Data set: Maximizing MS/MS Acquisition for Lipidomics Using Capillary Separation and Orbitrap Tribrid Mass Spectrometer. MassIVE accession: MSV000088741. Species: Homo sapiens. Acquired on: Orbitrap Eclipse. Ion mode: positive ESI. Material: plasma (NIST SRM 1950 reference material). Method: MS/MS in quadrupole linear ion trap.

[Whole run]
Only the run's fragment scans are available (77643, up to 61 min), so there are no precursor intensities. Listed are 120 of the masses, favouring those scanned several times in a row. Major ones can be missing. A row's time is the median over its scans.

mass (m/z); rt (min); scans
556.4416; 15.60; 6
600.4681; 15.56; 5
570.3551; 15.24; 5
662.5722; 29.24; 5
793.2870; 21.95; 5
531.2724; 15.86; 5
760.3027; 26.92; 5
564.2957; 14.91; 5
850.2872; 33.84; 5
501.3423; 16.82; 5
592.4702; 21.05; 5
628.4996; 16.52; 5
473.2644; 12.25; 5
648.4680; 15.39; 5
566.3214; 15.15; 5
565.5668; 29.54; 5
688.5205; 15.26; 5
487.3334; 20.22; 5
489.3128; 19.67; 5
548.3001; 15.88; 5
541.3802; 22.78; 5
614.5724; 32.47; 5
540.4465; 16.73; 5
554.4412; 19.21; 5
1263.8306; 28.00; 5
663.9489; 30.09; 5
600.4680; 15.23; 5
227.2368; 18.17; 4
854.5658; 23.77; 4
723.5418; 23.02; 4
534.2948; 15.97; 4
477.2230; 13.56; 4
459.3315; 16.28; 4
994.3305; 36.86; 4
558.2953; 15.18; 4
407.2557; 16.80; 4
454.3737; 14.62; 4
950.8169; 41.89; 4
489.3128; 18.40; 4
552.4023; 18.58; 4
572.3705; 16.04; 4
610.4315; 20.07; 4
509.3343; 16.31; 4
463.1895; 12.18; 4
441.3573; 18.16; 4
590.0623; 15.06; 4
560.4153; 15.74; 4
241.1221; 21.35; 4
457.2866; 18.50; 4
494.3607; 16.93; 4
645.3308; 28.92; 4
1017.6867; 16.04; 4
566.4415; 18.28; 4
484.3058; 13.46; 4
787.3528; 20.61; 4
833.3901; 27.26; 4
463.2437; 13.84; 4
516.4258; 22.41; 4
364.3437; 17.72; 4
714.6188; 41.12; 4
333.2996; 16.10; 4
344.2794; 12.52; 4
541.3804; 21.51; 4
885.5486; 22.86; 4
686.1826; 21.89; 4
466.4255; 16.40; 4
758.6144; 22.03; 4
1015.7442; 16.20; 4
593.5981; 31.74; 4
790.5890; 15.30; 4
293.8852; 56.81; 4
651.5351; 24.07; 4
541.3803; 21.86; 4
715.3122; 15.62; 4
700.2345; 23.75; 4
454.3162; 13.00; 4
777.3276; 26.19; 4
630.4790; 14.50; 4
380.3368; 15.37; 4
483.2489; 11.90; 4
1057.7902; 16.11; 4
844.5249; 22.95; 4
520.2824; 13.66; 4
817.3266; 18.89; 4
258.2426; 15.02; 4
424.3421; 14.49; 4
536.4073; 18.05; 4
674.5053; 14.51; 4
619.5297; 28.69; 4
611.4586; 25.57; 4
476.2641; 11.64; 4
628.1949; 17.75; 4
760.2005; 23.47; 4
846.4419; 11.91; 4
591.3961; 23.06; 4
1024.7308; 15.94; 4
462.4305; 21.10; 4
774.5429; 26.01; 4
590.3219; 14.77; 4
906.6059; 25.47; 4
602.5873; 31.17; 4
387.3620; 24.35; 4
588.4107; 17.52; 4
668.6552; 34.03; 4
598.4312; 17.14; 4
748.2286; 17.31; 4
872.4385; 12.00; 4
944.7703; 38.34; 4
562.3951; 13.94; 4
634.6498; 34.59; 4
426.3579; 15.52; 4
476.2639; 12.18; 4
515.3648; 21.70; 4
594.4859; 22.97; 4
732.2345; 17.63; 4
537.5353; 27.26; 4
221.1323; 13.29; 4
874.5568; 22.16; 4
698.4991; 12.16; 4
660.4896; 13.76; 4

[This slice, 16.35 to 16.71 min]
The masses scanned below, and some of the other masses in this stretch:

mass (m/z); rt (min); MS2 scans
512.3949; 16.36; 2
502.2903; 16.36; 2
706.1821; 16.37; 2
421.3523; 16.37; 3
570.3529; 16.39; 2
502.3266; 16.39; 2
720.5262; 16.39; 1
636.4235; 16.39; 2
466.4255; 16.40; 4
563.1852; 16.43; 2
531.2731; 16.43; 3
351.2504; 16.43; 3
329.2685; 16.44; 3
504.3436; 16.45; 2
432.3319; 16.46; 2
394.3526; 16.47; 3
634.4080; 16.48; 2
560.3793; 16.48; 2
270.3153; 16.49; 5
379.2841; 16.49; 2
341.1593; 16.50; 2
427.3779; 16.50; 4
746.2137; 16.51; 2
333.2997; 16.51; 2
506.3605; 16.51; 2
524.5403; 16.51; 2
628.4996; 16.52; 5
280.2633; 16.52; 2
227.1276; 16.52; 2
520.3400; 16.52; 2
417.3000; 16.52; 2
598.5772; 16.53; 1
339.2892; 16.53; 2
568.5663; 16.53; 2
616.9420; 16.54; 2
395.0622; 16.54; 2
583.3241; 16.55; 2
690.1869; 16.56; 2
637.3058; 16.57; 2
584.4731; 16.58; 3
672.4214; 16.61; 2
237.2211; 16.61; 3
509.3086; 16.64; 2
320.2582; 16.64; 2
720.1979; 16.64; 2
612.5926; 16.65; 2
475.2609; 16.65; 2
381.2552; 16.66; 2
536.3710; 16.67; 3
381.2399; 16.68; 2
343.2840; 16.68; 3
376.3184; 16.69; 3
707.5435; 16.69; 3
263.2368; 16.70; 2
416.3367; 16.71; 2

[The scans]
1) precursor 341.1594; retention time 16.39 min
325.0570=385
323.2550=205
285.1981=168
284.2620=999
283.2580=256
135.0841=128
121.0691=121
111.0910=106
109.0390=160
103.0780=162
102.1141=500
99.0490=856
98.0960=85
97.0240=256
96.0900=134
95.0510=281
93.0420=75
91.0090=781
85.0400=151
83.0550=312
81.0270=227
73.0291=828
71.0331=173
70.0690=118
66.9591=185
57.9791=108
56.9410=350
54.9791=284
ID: No annotation.

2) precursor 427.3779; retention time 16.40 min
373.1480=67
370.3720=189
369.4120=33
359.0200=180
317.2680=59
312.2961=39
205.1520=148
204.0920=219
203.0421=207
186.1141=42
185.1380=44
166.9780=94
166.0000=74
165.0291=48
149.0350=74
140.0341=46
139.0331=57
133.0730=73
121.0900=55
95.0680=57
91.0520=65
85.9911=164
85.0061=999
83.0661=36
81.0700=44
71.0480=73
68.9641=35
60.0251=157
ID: The ion is C26H51O4+. A better scan would help confirm this. Some main peaks are unassigned, so the spectrum may be mixed.

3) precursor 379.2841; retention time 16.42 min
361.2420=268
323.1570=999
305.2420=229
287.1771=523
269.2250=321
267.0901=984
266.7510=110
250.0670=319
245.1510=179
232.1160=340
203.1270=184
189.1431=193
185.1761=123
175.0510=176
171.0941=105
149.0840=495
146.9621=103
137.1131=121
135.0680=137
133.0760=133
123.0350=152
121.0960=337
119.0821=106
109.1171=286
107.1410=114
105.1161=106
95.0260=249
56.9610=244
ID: Tentative composition C23H39O4+. Some main peaks are unassigned, so the spectrum may be mixed.

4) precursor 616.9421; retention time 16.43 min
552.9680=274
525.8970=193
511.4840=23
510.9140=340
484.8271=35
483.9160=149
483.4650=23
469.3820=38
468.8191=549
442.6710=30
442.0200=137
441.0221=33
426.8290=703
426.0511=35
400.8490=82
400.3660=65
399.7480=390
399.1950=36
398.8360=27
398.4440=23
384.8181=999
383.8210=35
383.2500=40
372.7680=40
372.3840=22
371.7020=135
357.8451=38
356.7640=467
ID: Likely inorganic or metal-containing ion.

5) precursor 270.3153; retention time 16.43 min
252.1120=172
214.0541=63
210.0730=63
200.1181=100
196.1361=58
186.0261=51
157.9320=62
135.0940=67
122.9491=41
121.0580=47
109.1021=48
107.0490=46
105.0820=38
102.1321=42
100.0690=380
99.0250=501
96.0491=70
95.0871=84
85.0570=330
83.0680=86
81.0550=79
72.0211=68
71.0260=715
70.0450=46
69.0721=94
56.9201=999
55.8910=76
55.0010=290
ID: Tentative composition C18H40N+. Some main peaks are unassigned, so the spectrum may be mixed.

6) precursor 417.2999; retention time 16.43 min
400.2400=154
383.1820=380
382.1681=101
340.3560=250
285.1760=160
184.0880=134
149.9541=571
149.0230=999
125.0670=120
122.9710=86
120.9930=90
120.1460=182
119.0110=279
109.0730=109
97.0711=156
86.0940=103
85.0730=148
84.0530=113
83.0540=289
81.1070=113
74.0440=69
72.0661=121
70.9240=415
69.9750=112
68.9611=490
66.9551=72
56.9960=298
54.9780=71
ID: Tentative composition C26H41O4+. Some main peaks are unassigned, so the spectrum may be mixed.

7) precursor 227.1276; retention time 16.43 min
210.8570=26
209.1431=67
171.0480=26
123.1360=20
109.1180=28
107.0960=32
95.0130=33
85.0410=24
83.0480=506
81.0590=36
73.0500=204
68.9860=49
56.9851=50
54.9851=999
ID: The ion is C12H19O4+. A better scan would help confirm this.

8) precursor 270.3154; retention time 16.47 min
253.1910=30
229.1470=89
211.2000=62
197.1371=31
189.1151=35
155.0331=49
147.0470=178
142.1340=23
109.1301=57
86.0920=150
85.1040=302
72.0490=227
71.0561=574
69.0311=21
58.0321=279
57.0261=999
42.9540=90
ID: Tentative composition C18H40N+. Some main peaks are unassigned, so the spectrum may be mixed.

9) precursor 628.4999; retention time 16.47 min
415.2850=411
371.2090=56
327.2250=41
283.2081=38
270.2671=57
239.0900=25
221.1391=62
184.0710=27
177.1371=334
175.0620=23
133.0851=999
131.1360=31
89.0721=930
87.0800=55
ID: [M+NH4]+ of C32H66O10; a weak lead is CCCCCCCCCCCCCCOCCOCCOCCOCCOCCOCCOCCOCCOCCO or something close to it. Some main peaks are unassigned, so the spectrum may be mixed.

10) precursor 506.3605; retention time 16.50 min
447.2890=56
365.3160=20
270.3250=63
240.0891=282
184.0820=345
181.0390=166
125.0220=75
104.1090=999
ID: Tentative composition C26H53NO6P+.

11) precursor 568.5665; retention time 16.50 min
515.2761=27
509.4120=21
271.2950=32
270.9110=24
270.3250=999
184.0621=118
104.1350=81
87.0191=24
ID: Tentative composition C36H74NO3+. Some main peaks are unassigned, so the spectrum may be mixed.

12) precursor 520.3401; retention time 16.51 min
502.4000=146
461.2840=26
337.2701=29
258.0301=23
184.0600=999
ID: Tentative composition C26H51NO7P+. A better scan would help confirm this.
Fragment ions: 184.0600: C8H10NO4+

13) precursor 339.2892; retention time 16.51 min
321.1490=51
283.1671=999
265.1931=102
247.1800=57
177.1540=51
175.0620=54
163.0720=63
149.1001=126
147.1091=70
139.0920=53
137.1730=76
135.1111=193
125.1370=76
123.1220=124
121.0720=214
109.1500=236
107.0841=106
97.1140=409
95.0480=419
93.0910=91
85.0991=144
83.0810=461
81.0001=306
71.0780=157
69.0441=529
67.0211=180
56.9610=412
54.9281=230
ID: Tentative composition C21H39O3+. A better scan would help confirm this. Some main peaks are unassigned, so the spectrum may be mixed.

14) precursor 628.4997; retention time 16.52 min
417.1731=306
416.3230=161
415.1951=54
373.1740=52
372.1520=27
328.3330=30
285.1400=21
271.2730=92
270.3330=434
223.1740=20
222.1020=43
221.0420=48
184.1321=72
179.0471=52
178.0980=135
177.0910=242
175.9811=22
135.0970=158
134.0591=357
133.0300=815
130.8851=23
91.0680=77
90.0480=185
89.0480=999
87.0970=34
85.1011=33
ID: Tentative composition C32H70NO10+. A better scan would help confirm this. Some main peaks are unassigned, so the spectrum may be mixed.

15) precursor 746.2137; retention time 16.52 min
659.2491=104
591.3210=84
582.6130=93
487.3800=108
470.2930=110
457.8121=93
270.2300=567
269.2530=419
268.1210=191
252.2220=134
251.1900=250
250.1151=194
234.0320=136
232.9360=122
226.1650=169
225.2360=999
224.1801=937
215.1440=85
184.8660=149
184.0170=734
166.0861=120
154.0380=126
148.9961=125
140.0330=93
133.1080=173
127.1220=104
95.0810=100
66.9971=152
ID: Not annotated.

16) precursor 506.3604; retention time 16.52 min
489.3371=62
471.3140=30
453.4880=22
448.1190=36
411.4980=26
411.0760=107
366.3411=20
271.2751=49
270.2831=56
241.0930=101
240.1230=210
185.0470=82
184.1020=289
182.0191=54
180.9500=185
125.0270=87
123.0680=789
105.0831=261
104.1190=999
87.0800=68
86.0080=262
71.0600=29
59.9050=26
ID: Tentative composition C26H53NO6P+. A better scan would help confirm this.

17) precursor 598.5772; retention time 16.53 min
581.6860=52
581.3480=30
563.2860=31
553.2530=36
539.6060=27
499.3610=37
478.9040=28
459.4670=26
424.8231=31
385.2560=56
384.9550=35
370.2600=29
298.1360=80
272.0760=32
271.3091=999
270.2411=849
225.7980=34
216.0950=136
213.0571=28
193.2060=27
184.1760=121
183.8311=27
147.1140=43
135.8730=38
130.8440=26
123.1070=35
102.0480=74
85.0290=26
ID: Tentative composition C37H76NO4+. Some main peaks are unassigned, so the spectrum may be mixed.

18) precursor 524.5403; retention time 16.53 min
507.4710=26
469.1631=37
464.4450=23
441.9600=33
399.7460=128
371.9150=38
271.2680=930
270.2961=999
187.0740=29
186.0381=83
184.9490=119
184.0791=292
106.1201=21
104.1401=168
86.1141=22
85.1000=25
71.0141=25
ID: Tentative composition C34H70NO2+. Some main peaks are unassigned, so the spectrum may be mixed.

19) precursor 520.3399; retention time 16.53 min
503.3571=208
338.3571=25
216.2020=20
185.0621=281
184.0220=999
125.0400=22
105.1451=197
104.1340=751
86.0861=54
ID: The ion is C26H51NO7P+. A better scan would help confirm this. Some main peaks are unassigned, so the spectrum may be mixed.

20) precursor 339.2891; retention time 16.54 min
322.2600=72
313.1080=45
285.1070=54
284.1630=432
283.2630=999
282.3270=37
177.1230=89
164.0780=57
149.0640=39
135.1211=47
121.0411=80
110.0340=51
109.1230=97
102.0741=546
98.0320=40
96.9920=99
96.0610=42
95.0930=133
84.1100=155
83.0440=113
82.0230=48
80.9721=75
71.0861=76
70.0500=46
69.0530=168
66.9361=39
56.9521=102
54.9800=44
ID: Tentative composition C21H39O3+. Some main peaks are unassigned, so the spectrum may be mixed.

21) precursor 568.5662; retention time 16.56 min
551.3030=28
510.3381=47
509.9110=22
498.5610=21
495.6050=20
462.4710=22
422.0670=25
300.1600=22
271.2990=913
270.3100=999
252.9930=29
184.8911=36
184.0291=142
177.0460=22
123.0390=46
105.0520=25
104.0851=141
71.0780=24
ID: Tentative composition C36H74NO3+. Some main peaks are unassigned, so the spectrum may be mixed.

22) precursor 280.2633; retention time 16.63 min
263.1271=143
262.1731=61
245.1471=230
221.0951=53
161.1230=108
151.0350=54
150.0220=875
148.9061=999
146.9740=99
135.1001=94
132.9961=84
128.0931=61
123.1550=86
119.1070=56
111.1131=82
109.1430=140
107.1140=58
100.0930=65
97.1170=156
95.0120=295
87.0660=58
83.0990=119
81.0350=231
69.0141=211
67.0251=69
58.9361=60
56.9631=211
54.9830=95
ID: Tentative composition C18H34NO+. Some main peaks are unassigned, so the spectrum may be mixed.

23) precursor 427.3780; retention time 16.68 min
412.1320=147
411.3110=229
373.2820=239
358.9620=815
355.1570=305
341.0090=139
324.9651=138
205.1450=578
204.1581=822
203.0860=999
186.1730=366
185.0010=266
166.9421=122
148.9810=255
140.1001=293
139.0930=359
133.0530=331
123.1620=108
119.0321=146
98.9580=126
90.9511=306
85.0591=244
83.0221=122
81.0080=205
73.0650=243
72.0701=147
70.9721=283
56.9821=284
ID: Tentative composition C26H51O4+. Some main peaks are unassigned, so the spectrum may be mixed.

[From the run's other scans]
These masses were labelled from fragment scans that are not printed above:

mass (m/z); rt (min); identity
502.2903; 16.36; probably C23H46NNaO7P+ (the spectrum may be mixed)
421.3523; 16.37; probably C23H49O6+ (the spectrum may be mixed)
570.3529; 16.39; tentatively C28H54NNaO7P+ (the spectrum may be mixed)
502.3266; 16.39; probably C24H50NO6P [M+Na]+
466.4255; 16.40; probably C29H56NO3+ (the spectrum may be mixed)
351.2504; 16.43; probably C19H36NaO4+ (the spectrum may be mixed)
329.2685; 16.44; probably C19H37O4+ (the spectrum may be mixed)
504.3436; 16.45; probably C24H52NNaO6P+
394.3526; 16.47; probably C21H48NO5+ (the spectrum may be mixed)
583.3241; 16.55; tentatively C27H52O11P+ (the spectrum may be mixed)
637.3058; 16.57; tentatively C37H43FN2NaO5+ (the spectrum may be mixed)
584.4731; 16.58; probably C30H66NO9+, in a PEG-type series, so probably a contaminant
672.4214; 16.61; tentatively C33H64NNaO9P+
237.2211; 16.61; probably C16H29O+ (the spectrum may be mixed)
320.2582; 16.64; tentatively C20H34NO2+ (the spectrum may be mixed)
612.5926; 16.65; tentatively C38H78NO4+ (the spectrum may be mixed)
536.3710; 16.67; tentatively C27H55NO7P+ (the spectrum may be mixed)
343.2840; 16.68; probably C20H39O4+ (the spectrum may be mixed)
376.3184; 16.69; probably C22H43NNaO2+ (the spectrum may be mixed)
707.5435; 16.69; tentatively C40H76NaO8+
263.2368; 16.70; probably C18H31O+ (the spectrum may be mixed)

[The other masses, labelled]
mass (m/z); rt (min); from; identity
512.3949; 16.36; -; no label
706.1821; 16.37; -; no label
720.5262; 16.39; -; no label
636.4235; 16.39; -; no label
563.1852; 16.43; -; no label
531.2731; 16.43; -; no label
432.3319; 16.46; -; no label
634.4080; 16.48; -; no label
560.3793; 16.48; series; likely a PEG-type polymer or detergent, in a series 44.026 Da apart in neutral mass
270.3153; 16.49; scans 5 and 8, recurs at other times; tentatively C18H40N+ (the spectrum may be mixed) (perhaps background, or a peak's tail)
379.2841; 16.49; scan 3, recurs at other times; tentatively C23H39O4+ (the spectrum may be mixed) (perhaps background, or a peak's tail)
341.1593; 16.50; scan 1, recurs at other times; no label (perhaps background, or a peak's tail)
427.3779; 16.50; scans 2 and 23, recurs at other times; probably C26H51O4+ (the spectrum may be mixed) (perhaps background, or a peak's tail)
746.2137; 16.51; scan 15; no label
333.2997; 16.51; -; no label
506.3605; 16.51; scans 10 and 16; tentatively C26H53NO6P+
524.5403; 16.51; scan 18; tentatively C34H70NO2+ (the spectrum may be mixed)
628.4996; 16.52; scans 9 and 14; tentatively CCCCCCCCCCCCCCOCCOCCOCCOCCOCCOCCOCCOCCOCCO or an isomer, C32H66O10 [M+NH4]+ (the spectrum may be mixed), usually a lab contaminant
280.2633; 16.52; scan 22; tentatively C18H34NO+ (the spectrum may be mixed)
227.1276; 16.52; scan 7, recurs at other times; probably C12H19O4+ (perhaps background, or a peak's tail)
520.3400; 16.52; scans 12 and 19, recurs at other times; tentatively C26H51NO7P+ (perhaps background, or a peak's tail)
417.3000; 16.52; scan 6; tentatively C26H41O4+ (the spectrum may be mixed)
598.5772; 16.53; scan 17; tentatively C37H76NO4+ (the spectrum may be mixed)
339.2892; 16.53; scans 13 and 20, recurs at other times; tentatively C21H39O3+ (the spectrum may be mixed) (perhaps background, or a peak's tail)
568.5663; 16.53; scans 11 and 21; tentatively C36H74NO3+ (the spectrum may be mixed)
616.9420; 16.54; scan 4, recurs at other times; probably an inorganic or metal-containing ion (perhaps background, or a peak's tail)
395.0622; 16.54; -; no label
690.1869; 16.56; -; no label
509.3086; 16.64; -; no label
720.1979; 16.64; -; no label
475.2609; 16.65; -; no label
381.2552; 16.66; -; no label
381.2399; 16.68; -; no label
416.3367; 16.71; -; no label